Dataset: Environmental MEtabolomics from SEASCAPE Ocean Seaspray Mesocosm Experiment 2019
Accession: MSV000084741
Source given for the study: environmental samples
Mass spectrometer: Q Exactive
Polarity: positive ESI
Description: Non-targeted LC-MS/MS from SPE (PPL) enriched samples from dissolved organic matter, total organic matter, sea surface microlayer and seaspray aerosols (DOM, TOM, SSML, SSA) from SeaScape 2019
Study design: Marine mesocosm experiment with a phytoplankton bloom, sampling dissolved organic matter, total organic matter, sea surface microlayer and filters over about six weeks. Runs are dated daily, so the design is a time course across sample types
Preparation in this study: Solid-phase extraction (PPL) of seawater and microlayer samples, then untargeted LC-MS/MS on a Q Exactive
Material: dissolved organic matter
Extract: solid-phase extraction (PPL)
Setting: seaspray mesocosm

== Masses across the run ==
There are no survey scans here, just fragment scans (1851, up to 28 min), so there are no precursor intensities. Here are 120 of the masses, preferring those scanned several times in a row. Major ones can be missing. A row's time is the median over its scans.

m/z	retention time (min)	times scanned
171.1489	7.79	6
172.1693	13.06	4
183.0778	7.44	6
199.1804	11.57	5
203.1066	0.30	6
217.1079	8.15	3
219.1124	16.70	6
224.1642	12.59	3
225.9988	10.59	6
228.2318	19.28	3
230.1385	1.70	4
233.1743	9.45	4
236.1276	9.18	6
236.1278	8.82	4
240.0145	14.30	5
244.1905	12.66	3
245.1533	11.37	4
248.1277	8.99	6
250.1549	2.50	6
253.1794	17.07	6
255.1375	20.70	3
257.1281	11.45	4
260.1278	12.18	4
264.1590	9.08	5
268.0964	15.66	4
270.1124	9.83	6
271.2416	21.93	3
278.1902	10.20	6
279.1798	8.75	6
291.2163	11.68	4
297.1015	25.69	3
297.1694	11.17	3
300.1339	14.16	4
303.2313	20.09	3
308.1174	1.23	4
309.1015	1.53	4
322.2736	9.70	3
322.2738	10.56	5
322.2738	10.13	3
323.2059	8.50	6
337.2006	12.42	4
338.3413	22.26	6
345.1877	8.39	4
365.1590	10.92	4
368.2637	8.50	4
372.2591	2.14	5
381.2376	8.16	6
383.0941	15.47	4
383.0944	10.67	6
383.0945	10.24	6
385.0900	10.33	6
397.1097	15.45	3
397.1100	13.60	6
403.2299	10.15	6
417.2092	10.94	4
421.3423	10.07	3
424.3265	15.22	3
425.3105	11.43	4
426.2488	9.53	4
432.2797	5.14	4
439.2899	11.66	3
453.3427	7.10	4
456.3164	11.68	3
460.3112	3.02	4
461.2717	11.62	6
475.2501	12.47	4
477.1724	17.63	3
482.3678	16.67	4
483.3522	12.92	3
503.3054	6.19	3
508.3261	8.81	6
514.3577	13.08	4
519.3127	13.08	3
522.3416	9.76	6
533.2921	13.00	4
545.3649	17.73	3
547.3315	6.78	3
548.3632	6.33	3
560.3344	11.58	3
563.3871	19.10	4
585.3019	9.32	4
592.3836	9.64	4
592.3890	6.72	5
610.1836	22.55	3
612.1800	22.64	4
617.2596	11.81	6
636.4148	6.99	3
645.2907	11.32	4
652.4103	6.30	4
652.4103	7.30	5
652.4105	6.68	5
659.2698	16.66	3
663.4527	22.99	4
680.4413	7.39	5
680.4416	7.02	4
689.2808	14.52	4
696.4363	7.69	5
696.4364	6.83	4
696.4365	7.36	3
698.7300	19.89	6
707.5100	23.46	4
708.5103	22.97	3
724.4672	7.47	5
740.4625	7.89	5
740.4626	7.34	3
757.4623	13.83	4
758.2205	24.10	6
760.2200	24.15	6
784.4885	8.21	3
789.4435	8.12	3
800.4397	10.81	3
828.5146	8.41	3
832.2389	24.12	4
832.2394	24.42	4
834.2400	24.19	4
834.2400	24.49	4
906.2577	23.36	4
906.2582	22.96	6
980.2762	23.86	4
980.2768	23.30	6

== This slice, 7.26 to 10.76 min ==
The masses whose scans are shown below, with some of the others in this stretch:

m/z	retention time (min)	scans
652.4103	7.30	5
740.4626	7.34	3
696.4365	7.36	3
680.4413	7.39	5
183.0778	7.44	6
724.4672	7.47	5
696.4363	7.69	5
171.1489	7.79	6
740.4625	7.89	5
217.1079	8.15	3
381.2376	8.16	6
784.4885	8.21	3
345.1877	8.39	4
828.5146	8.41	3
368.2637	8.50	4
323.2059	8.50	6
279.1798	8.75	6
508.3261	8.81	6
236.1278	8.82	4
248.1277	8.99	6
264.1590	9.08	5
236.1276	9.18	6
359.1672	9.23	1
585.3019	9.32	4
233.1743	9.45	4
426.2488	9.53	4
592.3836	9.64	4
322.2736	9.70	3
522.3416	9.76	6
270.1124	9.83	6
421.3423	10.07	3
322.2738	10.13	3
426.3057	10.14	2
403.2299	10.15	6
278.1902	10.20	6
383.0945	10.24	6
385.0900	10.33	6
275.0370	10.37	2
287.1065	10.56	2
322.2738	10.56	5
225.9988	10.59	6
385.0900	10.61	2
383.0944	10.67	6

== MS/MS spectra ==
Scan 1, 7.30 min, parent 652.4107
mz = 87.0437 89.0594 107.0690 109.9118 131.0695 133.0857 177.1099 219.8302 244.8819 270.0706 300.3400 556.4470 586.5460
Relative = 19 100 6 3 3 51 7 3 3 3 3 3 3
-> The ion is C28H62NO15+. Another ion of the same compound would help confirm this. Confidence 0.91.
Fragment ions: 133.0857: C6H13O3+; 107.0690: C4H11O3+; 89.0594: C4H9O2+; 87.0437: C4H7O2+

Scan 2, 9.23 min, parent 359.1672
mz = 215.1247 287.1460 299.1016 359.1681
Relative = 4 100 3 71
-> Ion formula probably C15H28NaO8+. Another ion of the same compound would help confirm this. Confidence 0.73.
Fragment ions: 359.1681: C15H28NaO8+ precursor; 287.1460: C12H24NaO6+ (loss of C3H4O2); 215.1247: C9H20NaO4+

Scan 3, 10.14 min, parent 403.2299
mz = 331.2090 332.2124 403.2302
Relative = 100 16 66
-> Ion C18H36NaO8+, likely [M+Na]+ of C18H36O8; structure open. Confidence 0.85.
Fragment ions: 403.2302: C18H36NaO8+ precursor; 331.2090: C15H32NaO6+ (loss of C3H4O2)

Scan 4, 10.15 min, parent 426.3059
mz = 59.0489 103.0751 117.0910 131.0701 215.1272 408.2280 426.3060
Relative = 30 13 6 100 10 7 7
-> Ion formula probably C20H44NO8+. Confidence 0.67.
Fragment ions: 426.3060: C20H44NO8+ precursor; 215.1272: C11H19O4+; 131.0701: C6H11O3+; 117.0910: C6H13O2+; 103.0751: C5H11O2+; 59.0489: C3H7O+

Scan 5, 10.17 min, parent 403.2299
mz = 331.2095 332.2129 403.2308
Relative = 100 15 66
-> Ion C18H36NaO8+, likely [M+Na]+ of C18H36O8; structure open.

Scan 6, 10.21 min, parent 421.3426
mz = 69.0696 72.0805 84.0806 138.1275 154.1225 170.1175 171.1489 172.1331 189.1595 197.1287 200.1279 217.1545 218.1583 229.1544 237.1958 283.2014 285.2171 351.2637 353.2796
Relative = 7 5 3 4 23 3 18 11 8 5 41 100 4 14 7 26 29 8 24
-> Ion formula probably C25H45N2O3+. Confidence 0.81.
Fragment ions: 353.2796: C20H37N2O3+ (loss of C5H8); 351.2637: C20H35N2O3+ (loss of C5H10); 285.2171: C15H29N2O3+; 283.2014: C15H27N2O3+; 237.1958: C14H25N2O+; 229.1544: C11H21N2O3+; 217.1545: C10H21N2O3+; 200.1279: C10H18NO3+; 197.1287: C10H17N2O2+; 189.1595: C9H21N2O2+; 172.1331: C9H18NO2+; 171.1489: C9H19N2O+; 154.1225: C9H16NO+; 72.0805: C4H10N+; 69.0696: C5H9+

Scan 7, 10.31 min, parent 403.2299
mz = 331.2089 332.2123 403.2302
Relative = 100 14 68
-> Ion C18H36NaO8+, likely [M+Na]+ of C18H36O8; structure open. Confidence 0.85.
Fragment ions: 403.2302: C18H36NaO8+ precursor; 331.2089: C15H32NaO6+ (loss of C3H4O2)

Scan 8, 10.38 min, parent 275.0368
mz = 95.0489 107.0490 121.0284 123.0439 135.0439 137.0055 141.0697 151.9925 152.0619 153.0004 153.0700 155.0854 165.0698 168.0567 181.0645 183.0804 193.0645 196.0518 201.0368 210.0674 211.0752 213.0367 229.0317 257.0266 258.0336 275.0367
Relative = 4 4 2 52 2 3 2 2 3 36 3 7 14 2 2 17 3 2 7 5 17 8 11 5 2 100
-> The ion is C14H11O4S+. Confidence 0.99.
Fragment ions: 275.0367: C14H11O4S+ precursor; 257.0266: C14H9O3S+ (loss of H2O); 229.0317: C13H9O2S+ (loss of CH2O2); 213.0367: C13H9OS+ (loss of CH2O3); 211.0752: C14H11O2+ (loss of O2S); 210.0674: C14H10O2+•; 201.0368: C12H9OS+ (loss of C2H2O3); 193.0645: C14H9O+ (loss of H2O3S); 183.0804: C13H11O+ (loss of CO3S); 181.0645: C13H9O+ (loss of CH2O3S); 165.0698: C13H9+; 155.0854: C12H11+; 153.0700: C12H9+; 153.0004: C7H5O2S+; 137.0055: C7H5OS+; 135.0439: C8H7O2+; 123.0439: C7H7O2+; 107.0490: C7H7O+; 95.0489: C6H7O+

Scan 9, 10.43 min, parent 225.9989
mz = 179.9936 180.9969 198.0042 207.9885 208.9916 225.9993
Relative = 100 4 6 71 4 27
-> Likely 2-(1,3-benzothiazol-2-ylsulfanyl)acetic acid, O=C(O)CSc1nc2ccccc2s1 (C9H7NO2S2, [M+H]+). Confidence 0.79. Class: Benzothiazoles.
Structure candidates for C9H7NO2S2 [M+H]+, most likely first: 2-(1,3-benzothiazol-2-ylsulfanyl)acetic acid, O=C(O)CSc1nc2ccccc2s1 (0.79); not listed (0.21)
Fragment ions: 225.9993: C9H8NO2S2+ precursor; 207.9885: C9H6NOS2+ (loss of H2O); 198.0042: C8H8NOS2+ (loss of CO); 179.9936: C8H6NS2+ (loss of CH2O2)

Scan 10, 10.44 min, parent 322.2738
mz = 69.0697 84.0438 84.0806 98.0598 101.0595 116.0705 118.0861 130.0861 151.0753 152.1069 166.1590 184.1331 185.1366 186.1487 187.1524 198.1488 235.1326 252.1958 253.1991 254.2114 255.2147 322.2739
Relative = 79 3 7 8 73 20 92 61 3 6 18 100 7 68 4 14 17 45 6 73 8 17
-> Ion C20H36NO2+, likely [M+H]+ of C20H35NO2; structure open. Confidence 0.87.
Fragment ions: 322.2739: C20H36NO2+ precursor; 254.2114: C15H28NO2+ (loss of C5H8); 252.1958: C15H26NO2+ (loss of C5H10); 198.1488: C11H20NO2+; 186.1487: C10H20NO2+; 184.1331: C10H18NO2+; 166.1590: C11H20N+; 152.1069: C9H14NO+; 130.0861: C6H12NO2+; 118.0861: C5H12NO2+; 116.0705: C5H10NO2+; 101.0595: C5H9O2+; 98.0598: C5H8NO+; 84.0806: C5H10N+; 69.0697: C5H9+

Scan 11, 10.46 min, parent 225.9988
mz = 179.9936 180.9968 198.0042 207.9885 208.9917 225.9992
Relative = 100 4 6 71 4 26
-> Likely 2-(1,3-benzothiazol-2-ylsulfanyl)acetic acid, O=C(O)CSc1nc2ccccc2s1 (C9H7NO2S2, [M+H]+). Confidence 0.79.
Structure candidates for C9H7NO2S2 [M+H]+, most likely first: 2-(1,3-benzothiazol-2-ylsulfanyl)acetic acid, O=C(O)CSc1nc2ccccc2s1 (0.79); not listed (0.21)
Fragment ions: 225.9992: C9H8NO2S2+ precursor; 207.9885: C9H6NOS2+ (loss of H2O); 198.0042: C8H8NOS2+ (loss of CO); 179.9936: C8H6NS2+ (loss of CH2O2)

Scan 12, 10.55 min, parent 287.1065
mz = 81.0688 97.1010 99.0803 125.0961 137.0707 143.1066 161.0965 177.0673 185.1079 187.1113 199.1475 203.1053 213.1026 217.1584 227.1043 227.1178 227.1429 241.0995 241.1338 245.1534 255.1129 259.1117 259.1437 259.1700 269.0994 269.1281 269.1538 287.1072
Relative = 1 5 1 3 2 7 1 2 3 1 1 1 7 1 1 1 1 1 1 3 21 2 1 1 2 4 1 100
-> Losses from the precursor: CO to 259.1117. By mass alone: 143.1066 C8H15O2+, 137.0707 C7H9N2O+, 125.0961 C8H13O+, 99.0803 C6H11O+, 97.1010 C7H13+.

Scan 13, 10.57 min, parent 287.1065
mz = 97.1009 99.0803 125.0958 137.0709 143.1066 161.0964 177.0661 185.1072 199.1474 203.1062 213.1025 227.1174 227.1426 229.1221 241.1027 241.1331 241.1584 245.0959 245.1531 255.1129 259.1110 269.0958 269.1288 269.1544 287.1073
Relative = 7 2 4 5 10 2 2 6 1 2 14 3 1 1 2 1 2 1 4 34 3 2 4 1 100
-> By mass alone: 143.1066 C8H15O2+, 137.0709 C7H9N2O+, 125.0958 C8H13O+, 99.0803 C6H11O+, 97.1009 C7H13+.

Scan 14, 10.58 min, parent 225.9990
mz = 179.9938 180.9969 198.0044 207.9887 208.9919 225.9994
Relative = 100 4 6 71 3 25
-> Likely 2-(1,3-benzothiazol-2-ylsulfanyl)acetic acid, O=C(O)CSc1nc2ccccc2s1 (C9H7NO2S2, [M+H]+). Confidence 0.79. Class: Benzothiazoles.
Structure candidates for C9H7NO2S2 [M+H]+, most likely first: 2-(1,3-benzothiazol-2-ylsulfanyl)acetic acid, O=C(O)CSc1nc2ccccc2s1 (0.79); not listed (0.21)
Fragment ions: 225.9994: C9H8NO2S2+ precursor; 207.9887: C9H6NOS2+ (loss of H2O); 198.0044: C8H8NOS2+ (loss of CO); 179.9938: C8H6NS2+ (loss of CH2O2)

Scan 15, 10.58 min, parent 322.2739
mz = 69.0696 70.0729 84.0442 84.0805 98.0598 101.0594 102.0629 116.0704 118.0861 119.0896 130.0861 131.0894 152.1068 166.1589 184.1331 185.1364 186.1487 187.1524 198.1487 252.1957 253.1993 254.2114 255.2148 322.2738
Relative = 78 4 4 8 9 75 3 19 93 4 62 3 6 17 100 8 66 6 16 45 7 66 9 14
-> Ion C20H36NO2+, likely [M+H]+ of C20H35NO2; structure open. Confidence 0.87.
Fragment ions: 322.2738: C20H36NO2+ precursor; 254.2114: C15H28NO2+ (loss of C5H8); 252.1957: C15H26NO2+ (loss of C5H10); 198.1487: C11H20NO2+; 186.1487: C10H20NO2+; 184.1331: C10H18NO2+; 166.1589: C11H20N+; 152.1068: C9H14NO+; 130.0861: C6H12NO2+; 118.0861: C5H12NO2+; 116.0704: C5H10NO2+; 101.0594: C5H9O2+; 98.0598: C5H8NO+; 84.0805: C5H10N+; 69.0696: C5H9+

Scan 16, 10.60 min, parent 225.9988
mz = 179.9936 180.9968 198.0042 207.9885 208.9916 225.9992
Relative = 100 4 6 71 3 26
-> Likely 2-(1,3-benzothiazol-2-ylsulfanyl)acetic acid, O=C(O)CSc1nc2ccccc2s1 (C9H7NO2S2, [M+H]+). Confidence 0.79.
Structure candidates for C9H7NO2S2 [M+H]+, most likely first: 2-(1,3-benzothiazol-2-ylsulfanyl)acetic acid, O=C(O)CSc1nc2ccccc2s1 (0.79); not listed (0.21)
Fragment ions: 225.9992: C9H8NO2S2+ precursor; 207.9885: C9H6NOS2+ (loss of H2O); 198.0042: C8H8NOS2+ (loss of CO); 179.9936: C8H6NS2+ (loss of CH2O2)

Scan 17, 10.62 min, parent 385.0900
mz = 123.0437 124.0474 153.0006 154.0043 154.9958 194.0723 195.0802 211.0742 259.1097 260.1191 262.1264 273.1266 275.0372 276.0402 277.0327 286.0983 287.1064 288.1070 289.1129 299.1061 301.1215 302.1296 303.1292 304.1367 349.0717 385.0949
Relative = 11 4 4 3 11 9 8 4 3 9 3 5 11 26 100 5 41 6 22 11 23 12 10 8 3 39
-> By mass alone: 123.0437 C7H7O2+. Formula candidates: C21H18FO4S+, score 0.19.

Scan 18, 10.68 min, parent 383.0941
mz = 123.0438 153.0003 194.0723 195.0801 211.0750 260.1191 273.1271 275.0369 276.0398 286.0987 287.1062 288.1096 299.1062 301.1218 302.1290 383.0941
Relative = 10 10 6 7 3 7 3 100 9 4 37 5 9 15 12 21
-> The ion is C21H19O5S+. Confidence 0.96.
Fragment ions: 383.0941: C21H19O5S+ precursor; 302.1290: C21H18O2+•; 301.1218: C21H17O2+ (loss of H2O3S); 299.1062: C21H15O2+; 287.1062: C20H15O2+ (loss of CH4O3S); 275.0369: C14H11O4S+; 195.0801: C14H11O+; 153.0003: C7H5O2S+; 123.0438: C7H7O2+

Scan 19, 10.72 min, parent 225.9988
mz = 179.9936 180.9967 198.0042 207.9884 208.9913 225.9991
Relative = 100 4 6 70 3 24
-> Likely 2-(1,3-benzothiazol-2-ylsulfanyl)acetic acid, O=C(O)CSc1nc2ccccc2s1 (C9H7NO2S2, [M+H]+). Confidence 0.79.
Structure candidates for C9H7NO2S2 [M+H]+, most likely first: 2-(1,3-benzothiazol-2-ylsulfanyl)acetic acid, O=C(O)CSc1nc2ccccc2s1 (0.79); not listed (0.21)
Fragment ions: 225.9991: C9H8NO2S2+ precursor; 207.9884: C9H6NOS2+ (loss of H2O); 198.0042: C8H8NOS2+ (loss of CO); 179.9936: C8H6NS2+ (loss of CH2O2)

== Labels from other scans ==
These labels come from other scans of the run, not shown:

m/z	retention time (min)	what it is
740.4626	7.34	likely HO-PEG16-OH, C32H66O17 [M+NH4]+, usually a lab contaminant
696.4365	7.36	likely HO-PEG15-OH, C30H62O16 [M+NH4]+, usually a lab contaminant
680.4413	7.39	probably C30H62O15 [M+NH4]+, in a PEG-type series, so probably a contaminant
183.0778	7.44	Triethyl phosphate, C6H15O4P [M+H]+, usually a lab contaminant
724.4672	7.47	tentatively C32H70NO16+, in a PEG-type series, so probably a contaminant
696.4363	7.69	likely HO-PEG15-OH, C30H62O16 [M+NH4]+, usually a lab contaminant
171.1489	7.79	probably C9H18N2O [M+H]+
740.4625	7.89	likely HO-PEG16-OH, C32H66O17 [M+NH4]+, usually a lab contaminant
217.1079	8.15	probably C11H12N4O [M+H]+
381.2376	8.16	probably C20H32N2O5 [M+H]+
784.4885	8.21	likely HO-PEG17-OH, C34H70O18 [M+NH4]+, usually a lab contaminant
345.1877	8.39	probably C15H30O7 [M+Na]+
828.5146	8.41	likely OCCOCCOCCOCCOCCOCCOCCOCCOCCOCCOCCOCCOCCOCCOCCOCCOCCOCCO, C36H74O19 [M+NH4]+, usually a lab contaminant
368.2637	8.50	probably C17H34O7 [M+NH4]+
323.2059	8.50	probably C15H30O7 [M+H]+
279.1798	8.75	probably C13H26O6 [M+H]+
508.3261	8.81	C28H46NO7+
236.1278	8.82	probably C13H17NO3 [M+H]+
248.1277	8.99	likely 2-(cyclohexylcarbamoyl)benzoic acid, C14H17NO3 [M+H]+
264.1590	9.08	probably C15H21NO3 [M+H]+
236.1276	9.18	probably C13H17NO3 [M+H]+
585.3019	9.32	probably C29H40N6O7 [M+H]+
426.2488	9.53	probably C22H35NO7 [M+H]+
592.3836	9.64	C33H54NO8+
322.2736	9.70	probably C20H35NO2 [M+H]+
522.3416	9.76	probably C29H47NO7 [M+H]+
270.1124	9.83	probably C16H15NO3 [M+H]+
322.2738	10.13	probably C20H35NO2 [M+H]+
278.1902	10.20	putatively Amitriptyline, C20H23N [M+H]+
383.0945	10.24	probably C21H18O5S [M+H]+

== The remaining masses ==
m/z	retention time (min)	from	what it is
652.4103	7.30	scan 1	probably C28H62NO15+, in a PEG-type series, so probably a contaminant
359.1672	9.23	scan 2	tentatively C15H28NaO8+
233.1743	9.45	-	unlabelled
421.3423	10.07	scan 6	tentatively C25H45N2O3+
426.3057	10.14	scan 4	tentatively C20H44NO8+
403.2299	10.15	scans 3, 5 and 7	probably C18H36O8 [M+Na]+
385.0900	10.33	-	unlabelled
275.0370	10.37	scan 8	C14H11O4S+
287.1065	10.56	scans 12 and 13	unlabelled
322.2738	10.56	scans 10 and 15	probably C20H35NO2 [M+H]+
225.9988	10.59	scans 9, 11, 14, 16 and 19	likely 2-(1,3-benzothiazol-2-ylsulfanyl)acetic acid, C9H7NO2S2 [M+H]+, usually a lab contaminant
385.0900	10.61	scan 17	unlabelled
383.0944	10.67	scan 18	C21H19O5S+